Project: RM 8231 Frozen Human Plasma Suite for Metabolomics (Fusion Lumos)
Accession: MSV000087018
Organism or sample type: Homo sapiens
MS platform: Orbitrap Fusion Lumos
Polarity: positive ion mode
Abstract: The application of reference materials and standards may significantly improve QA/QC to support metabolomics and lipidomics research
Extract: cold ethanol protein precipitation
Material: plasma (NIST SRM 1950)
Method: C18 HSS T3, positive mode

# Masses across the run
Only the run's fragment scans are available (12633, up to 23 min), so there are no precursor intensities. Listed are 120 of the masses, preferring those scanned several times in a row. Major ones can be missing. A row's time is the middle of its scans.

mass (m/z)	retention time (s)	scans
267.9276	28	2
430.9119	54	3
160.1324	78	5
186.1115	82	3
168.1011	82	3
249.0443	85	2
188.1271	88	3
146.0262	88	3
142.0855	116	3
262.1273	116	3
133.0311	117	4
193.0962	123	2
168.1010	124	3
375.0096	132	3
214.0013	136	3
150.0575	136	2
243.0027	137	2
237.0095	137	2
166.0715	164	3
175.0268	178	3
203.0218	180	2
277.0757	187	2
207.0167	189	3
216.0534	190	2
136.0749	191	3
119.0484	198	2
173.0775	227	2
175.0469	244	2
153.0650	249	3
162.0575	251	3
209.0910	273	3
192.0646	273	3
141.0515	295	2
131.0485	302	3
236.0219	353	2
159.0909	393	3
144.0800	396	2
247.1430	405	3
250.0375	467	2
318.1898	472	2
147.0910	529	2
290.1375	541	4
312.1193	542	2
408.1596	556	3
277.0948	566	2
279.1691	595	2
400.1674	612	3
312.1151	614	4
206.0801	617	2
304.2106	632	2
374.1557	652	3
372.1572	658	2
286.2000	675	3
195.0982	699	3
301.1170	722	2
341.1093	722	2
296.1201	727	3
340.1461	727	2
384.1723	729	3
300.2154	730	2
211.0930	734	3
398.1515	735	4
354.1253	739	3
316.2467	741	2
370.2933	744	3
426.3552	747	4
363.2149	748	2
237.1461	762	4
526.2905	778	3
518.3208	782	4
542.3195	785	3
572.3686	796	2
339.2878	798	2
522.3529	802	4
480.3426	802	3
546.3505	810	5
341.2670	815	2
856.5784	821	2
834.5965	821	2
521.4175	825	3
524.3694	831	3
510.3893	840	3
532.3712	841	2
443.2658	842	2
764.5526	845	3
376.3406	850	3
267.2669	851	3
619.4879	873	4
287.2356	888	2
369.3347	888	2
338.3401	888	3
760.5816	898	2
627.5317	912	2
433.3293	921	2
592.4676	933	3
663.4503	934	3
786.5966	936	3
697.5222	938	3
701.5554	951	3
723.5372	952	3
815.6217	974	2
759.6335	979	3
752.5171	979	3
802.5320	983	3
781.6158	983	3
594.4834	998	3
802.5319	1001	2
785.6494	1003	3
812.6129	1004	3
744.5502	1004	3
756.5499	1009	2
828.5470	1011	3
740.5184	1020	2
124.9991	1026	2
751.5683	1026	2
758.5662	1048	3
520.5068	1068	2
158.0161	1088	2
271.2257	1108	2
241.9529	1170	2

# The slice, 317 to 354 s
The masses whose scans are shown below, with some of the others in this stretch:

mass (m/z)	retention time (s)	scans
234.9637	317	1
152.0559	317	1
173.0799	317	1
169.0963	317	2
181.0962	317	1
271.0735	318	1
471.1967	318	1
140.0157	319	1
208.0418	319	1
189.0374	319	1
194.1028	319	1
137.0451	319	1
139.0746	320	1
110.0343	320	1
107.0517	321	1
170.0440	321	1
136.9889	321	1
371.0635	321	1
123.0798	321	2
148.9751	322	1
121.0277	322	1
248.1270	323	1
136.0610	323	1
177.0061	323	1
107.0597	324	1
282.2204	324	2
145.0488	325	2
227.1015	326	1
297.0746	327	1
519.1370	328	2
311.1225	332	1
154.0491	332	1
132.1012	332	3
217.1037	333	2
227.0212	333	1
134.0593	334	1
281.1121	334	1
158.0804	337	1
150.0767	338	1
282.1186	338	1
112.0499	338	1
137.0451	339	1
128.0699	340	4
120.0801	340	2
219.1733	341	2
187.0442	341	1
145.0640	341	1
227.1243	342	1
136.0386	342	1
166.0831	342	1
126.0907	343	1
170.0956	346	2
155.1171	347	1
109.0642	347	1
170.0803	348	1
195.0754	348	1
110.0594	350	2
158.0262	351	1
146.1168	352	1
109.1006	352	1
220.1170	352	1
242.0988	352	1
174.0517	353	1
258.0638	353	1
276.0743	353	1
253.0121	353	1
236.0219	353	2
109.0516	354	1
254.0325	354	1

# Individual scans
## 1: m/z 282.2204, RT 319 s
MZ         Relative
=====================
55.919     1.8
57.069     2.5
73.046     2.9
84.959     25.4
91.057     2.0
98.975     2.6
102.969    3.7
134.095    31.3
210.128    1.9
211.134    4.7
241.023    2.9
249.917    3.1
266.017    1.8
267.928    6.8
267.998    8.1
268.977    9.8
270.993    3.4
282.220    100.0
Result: Composition C20H28N+; not identified further.

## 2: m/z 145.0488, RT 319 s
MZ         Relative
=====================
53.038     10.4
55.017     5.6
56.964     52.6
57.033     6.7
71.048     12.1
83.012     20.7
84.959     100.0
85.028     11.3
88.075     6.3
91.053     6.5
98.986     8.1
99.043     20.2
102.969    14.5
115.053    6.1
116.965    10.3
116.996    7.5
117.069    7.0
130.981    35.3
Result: Composition C6H9O4+; not identified further. Some main peaks are unassigned, so the spectrum may be mixed.

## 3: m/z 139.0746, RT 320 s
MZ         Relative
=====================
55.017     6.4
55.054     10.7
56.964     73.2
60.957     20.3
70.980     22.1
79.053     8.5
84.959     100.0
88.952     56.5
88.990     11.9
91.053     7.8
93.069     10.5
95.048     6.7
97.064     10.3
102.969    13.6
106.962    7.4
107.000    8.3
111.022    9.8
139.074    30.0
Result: Tentative composition C8H11O2+. Some main peaks are unassigned, so the spectrum may be mixed.

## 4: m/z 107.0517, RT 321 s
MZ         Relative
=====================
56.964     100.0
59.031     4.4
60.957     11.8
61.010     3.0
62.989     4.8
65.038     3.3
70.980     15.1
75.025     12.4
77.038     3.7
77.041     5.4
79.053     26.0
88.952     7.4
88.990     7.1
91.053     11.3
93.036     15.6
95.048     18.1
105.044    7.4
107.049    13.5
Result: Tentative composition C4H11OS+. This spectrum alone may not be enough to confirm it. Some main peaks are unassigned, so the spectrum may be mixed.

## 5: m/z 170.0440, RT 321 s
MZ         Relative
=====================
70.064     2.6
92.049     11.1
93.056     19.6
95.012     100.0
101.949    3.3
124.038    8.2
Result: [M+H]+ of C7H7NO4, probably N-(2-furoyl)glycine, O=C(O)CNC(=O)c1ccco1. Likely class: Carboxylic acids and derivatives.
Peak formulas, by exact mass:
  92.049 C6H6N+ (loss of CH2O4)
  95.012 C5H3O2+ (loss of C2H5NO2)
  124.038 C6H6NO2+ (loss of CH2O2)
Structure candidates for C7H7NO4 [M+H]+, most likely first:
  N-(2-furoyl)glycine, O=C(O)CNC(=O)c1ccco1 0.72
  not listed 0.28

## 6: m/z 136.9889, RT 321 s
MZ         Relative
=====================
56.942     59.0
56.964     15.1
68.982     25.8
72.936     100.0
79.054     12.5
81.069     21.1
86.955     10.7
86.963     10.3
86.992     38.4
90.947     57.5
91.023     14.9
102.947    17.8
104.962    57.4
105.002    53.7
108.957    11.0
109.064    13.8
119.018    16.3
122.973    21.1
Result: Probably not a sample metabolite as such: iron adduct ion, FeC2H9O3+.

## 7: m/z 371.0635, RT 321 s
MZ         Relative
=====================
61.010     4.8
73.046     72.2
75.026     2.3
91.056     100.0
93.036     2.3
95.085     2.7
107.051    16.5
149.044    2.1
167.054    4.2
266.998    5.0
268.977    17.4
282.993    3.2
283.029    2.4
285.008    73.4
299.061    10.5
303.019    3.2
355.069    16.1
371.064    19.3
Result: Reads as siloxane background ion.

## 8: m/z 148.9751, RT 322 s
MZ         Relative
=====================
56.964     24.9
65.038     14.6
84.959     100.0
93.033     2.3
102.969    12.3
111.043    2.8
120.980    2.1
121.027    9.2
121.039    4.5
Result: Reads as inorganic or metal-containing ion.

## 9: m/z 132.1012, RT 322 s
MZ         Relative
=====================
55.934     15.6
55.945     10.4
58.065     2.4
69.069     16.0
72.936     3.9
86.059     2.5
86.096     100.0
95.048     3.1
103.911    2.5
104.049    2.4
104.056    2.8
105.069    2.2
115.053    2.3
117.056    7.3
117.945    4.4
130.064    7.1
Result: [M+H]+ of C6H13NO2; a weak lead is Isoleucine, CCC(C)C(N)C(=O)O or something close to it. Likely class: Carboxylic acids and derivatives.
Peak formulas, by exact mass:
  69.069 C5H9+ (loss of CH5NO2)
  86.096 C5H12N+ (loss of CH2O2)

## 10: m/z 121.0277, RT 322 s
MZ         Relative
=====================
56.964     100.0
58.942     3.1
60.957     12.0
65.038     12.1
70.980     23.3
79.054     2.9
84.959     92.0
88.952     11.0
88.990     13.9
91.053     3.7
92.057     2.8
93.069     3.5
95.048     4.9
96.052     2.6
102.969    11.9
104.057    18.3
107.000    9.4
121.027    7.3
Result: Probably not a sample metabolite as such: calcium adduct ion, CaCH9N2O2+.

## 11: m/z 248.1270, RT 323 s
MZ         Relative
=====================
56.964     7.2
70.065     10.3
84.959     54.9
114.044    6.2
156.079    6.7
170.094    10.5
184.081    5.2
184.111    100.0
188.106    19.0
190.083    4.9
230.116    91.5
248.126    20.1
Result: Ion C14H18NO3+, likely [M+H]+ of C14H17NO3; structure open.
Peak formulas, by exact mass:
  70.065 C4H8N+
  156.079 C11H10N+ (loss of C3H8O3)
  170.094 C12H12N+ (loss of C2H6O3)
  184.111 C13H14N+ (loss of CH2O2 + H2O)
  188.106 C12H14NO+ (loss of C2H4O2)
  230.116 C14H16NO2+ (loss of H2O)
  248.126 C14H18NO3+ (precursor)

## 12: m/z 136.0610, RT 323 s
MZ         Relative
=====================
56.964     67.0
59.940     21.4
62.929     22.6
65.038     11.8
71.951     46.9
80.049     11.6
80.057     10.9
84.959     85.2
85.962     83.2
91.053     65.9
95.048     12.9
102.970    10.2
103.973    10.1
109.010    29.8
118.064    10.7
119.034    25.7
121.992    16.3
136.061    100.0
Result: Composition C5H6N5+; not identified further. Some main peaks are unassigned, so the spectrum may be mixed.

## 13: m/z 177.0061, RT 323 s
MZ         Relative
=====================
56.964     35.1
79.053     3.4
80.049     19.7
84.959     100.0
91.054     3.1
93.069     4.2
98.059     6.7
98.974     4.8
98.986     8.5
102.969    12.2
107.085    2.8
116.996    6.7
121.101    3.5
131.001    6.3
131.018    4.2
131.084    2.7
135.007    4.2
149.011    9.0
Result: Probably not a sample metabolite as such: calcium adduct ion, CaC4H9O5+.

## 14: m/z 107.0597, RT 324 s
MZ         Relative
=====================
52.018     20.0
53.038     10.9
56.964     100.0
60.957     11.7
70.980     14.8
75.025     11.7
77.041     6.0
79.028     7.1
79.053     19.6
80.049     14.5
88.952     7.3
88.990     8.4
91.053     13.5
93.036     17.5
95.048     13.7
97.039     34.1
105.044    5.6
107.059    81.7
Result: Composition C6H7N2+; not identified further. A better scan would help confirm this. Some main peaks are unassigned, so the spectrum may be mixed.

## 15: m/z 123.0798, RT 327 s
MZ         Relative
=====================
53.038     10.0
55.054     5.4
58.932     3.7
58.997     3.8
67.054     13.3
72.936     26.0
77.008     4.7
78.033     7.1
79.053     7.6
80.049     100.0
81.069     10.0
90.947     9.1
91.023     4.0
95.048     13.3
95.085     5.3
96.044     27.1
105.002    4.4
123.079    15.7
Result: Tentative composition C8H11O+. Another ion of the same compound would help confirm this.

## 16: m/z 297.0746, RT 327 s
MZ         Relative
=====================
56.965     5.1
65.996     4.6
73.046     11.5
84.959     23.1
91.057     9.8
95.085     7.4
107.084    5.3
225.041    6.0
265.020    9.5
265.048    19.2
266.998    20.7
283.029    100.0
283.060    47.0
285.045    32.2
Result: Precursor loses CH4O to 265.048. Small ions: 95.085 C7H11+. No confident formula. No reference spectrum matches.

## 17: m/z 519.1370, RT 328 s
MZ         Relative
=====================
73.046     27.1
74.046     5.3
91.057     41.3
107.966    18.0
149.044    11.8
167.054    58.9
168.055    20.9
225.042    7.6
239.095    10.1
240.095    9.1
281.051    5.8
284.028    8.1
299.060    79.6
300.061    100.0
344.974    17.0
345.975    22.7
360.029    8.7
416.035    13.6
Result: Reads as siloxane background ion.

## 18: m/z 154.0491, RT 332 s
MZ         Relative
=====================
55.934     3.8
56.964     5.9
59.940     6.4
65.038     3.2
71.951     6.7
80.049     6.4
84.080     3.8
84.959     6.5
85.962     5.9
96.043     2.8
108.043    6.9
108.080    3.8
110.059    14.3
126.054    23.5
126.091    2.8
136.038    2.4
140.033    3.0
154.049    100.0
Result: Composition C7H8NO3+; not identified further.
Peak formulas, by exact mass:
  65.038 C5H5+ (loss of C2H3NO3)
  80.049 C5H6N+ (loss of C2H2O3)
  96.043 C5H6NO+ (loss of C2H2O2)
  108.043 C6H6NO+ (loss of CH2O2)
  110.059 C6H8NO+ (loss of CO2)
  126.054 C6H8NO2+ (loss of CO)
  136.038 C7H6NO2+ (loss of H2O)
  140.033 C6H6NO3+ (loss of CH2)
  154.049 C7H8NO3+ (precursor)

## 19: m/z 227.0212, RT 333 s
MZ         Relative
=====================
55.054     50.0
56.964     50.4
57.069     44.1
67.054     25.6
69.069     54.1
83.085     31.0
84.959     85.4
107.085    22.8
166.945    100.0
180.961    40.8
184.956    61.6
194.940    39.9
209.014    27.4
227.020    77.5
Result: Small ions: 69.069 C5H9+, 67.054 C5H7+, 57.069 C4H9+, 55.054 C4H7+. No confident formula. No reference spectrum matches.

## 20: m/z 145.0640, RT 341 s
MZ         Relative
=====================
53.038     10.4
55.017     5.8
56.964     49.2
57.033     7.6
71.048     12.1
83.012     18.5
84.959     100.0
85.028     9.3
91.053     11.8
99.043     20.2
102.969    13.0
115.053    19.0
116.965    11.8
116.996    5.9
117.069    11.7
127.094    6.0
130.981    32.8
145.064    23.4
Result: Composition C10H9O+; not identified further. Some main peaks are unassigned, so the spectrum may be mixed.

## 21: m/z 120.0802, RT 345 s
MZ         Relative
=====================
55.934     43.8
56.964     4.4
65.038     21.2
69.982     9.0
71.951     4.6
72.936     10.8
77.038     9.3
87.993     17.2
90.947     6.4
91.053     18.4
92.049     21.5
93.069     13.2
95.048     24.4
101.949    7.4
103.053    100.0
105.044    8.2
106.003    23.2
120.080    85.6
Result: Composition C8H10N+; not identified further.
Peak formulas, by exact mass:
  65.038 C5H5+ (loss of C3H5N)
  77.038 C6H5+ (loss of C2H5N)
  91.053 C7H7+ (loss of CH3N)
  92.049 C6H6N+ (loss of C2H4)
  93.069 C7H9+ (loss of HCN)
  103.053 C8H7+ (loss of NH3)
  120.080 C8H10N+ (precursor)

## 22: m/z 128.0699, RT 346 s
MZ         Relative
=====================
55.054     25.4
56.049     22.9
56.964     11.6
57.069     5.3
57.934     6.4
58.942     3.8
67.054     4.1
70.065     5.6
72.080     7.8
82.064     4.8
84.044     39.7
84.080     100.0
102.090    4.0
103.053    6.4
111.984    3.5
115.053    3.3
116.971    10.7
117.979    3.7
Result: Composition C6H10NO2+; not identified further.
Peak formulas, by exact mass:
  55.054 C4H7+ (loss of C2H3NO2)
  56.049 C3H6N+ (loss of C3H4O2)
  57.069 C4H9+ (loss of C2HNO2)
  67.054 C5H7+ (loss of CH3NO2)
  70.065 C4H8N+ (loss of C2H2O2)
  72.080 C4H10N+ (loss of C2O2)
  82.064 C5H8N+ (loss of CH2O2)
  84.044 C4H6NO+ (loss of C2H4O)
  84.080 C5H10N+ (loss of CO2)

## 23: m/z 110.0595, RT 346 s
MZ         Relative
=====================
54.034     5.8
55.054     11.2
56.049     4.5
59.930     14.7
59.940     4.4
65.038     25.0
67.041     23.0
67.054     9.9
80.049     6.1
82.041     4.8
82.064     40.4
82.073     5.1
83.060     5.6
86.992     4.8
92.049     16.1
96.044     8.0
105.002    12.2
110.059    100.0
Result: Composition C6H8NO+; not identified further.
Peak formulas, by exact mass:
  54.034 C3H4N+ (loss of C3H4O)
  55.054 C4H7+ (loss of C2HNO)
  56.049 C3H6N+ (loss of C3H2O)
  65.038 C5H5+ (loss of CH3NO)
  67.054 C5H7+ (loss of HNCO)
  80.049 C5H6N+ (loss of CH2O)
  82.064 C5H8N+ (loss of CO)
  92.049 C6H6N+ (loss of H2O)
  96.044 C5H6NO+ (loss of CH2)
  110.059 C6H8NO+ (precursor)

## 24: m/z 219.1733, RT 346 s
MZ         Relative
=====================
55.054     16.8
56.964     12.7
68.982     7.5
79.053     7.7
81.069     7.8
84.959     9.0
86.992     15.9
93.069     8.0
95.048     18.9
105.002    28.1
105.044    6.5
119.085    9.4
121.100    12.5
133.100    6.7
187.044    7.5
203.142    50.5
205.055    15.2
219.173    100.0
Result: Composition C15H23O+; not identified further. Likely class: Prenol lipids.
Peak formulas, by exact mass:
  55.054 C4H7+
  79.053 C6H7+
  81.069 C6H9+
  93.069 C7H9+
  95.048 C6H7O+
  119.085 C9H11+
  121.100 C9H13+ (loss of C6H10O)
  133.100 C10H13+ (loss of C5H10O)
  203.142 C14H19O+ (loss of CH4)
  219.173 C15H23O+ (precursor)

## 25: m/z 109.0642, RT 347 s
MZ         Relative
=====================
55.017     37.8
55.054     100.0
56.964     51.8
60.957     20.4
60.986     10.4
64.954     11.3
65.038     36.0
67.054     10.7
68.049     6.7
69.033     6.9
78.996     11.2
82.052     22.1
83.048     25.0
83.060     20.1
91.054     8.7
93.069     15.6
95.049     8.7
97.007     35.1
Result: Composition C7H9O+; not identified further.
Peak formulas, by exact mass:
  55.017 C3H3O+ (loss of C4H6)
  55.054 C4H7+ (loss of C3H2O)
  65.038 C5H5+ (loss of C2H4O)
  67.054 C5H7+ (loss of C2H2O)
  69.033 C4H5O+ (loss of C3H4)
  83.048 C5H7O+ (loss of C2H2)
  91.054 C7H7+ (loss of H2O)
  95.049 C6H7O+ (loss of CH2)

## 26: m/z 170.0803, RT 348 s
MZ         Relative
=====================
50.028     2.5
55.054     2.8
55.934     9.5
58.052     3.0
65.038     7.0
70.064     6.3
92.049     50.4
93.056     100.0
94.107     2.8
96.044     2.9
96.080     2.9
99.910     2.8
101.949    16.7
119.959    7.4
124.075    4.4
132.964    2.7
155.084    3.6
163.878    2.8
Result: Composition C8H12NO3+; not identified further.
Peak formulas, by exact mass:
  65.038 C5H5+
  70.064 C4H8N+
  92.049 C6H6N+ (loss of C2H6O3)
  93.056 C6H7N+•
  124.075 C7H10NO+ (loss of CH2O2)
Structure candidates for C8H11NO3 [M+H]+, most likely first:
  pyridoxine, Cc1ncc(CO)c(CO)c1O 0.11
  2-hydroxy-1-[1-(2-hydroxyethyl)pyrrol-2-yl]ethanone, O=C(CO)c1cccn1CCO 0.06
  7-(hydroxymethyl)-2,3-dihydro-1H-pyrrolizine-1,2-diol, OCc1ccn2c1C(O)C(O)C2 0.04
  not listed 0.79

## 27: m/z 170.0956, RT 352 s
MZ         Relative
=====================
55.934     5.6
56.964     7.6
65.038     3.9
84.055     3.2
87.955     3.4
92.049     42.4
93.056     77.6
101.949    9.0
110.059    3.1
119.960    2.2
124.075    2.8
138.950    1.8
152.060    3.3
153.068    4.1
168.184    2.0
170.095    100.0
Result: Composition C12H12N+; not identified further. Likely class: Benzene and substituted derivatives.
Peak formulas, by exact mass:
  65.038 C5H5+
  92.049 C6H6N+ (loss of C6H6)
  93.056 C6H7N+•
  153.068 C12H9+ (loss of NH3)
  170.095 C12H12N+ (precursor)

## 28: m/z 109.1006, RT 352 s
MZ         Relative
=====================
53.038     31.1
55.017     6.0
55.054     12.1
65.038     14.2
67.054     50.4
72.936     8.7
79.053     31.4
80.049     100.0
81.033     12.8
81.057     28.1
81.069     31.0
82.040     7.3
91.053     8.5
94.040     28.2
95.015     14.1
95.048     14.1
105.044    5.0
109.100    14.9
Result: Composition C8H13+; not identified further. A better scan would help confirm this.

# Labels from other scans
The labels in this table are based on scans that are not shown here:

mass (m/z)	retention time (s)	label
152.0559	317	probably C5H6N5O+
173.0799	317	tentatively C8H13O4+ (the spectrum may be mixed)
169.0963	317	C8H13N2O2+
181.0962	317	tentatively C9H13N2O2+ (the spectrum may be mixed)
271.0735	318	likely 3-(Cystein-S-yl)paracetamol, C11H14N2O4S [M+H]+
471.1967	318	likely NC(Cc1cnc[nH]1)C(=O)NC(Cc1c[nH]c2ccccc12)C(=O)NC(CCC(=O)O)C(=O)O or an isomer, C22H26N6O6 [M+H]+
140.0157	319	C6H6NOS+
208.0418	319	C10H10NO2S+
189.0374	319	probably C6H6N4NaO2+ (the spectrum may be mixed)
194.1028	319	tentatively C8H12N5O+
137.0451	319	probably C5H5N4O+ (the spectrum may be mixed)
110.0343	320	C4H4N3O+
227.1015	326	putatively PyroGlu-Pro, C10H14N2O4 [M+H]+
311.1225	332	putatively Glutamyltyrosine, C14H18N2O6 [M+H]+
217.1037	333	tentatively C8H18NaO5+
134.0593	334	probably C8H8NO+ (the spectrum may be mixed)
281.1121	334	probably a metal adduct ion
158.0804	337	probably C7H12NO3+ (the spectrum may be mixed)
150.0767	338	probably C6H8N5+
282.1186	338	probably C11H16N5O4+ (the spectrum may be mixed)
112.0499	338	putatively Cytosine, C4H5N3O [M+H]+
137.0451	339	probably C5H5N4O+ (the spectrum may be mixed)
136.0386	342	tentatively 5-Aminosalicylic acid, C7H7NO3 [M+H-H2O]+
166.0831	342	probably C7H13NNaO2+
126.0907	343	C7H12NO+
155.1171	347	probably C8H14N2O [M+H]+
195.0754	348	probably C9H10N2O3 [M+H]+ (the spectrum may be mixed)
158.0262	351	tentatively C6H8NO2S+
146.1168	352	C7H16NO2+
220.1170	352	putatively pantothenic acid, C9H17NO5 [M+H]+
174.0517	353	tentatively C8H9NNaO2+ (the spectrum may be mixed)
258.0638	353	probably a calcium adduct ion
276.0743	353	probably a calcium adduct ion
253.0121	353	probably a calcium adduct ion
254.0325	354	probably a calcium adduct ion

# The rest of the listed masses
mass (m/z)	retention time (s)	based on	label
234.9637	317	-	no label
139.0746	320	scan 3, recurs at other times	tentatively C8H11O2+ (the spectrum may be mixed) (perhaps background, or a peak's tail)
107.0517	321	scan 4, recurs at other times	tentatively C4H11OS+ (the spectrum may be mixed) (perhaps background, or a peak's tail)
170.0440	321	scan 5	likely N-(2-furoyl)glycine, C7H7NO4 [M+H]+
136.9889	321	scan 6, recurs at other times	probably an iron adduct ion (perhaps background, or a peak's tail)
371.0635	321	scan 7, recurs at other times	probably a siloxane background ion (perhaps background, or a peak's tail)
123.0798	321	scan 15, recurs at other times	tentatively C8H11O+ (perhaps background, or a peak's tail)
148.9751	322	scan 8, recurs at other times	probably an inorganic or metal-containing ion (perhaps background, or a peak's tail)
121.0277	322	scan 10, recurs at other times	probably a calcium adduct ion (perhaps background, or a peak's tail)
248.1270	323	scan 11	probably C14H17NO3 [M+H]+
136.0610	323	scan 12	probably C5H6N5+ (the spectrum may be mixed)
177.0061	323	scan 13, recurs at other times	probably a calcium adduct ion (perhaps background, or a peak's tail)
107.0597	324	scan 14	probably C6H7N2+ (the spectrum may be mixed)
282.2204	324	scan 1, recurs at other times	probably C20H28N+ (perhaps background, or a peak's tail)
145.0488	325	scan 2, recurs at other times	probably C6H9O4+ (the spectrum may be mixed) (perhaps background, or a peak's tail)
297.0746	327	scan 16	no label
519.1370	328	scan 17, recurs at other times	probably a siloxane background ion (perhaps background, or a peak's tail)
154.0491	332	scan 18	C7H8NO3+
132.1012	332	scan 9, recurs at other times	tentatively Isoleucine or an isomer, C6H13NO2 [M+H]+ (perhaps background, or a peak's tail)
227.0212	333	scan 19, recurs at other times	no label (perhaps background, or a peak's tail)
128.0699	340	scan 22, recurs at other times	C6H10NO2+ (perhaps background, or a peak's tail)
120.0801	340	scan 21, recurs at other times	C8H10N+ (perhaps background, or a peak's tail)
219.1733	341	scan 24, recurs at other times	C15H23O+ (perhaps background, or a peak's tail)
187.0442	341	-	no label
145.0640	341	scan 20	probably C10H9O+ (the spectrum may be mixed)
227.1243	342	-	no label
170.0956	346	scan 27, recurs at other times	C12H12N+ (perhaps background, or a peak's tail)
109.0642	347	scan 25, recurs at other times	C7H9O+ (perhaps background, or a peak's tail)
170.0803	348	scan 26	C8H12NO3+
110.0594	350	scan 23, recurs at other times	C6H8NO+ (perhaps background, or a peak's tail)
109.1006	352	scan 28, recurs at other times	probably C8H13+ (perhaps background, or a peak's tail)
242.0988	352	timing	probably [M+Na]+ of the molecule that gives 220.1170 (putatively pantothenic acid)
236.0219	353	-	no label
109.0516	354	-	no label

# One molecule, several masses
- At 352 s, 2 masses probably come from one molecule, putatively pantothenic acid (C9H17NO5): 220.1170 [M+H]+ and 242.0988 [M+Na]+.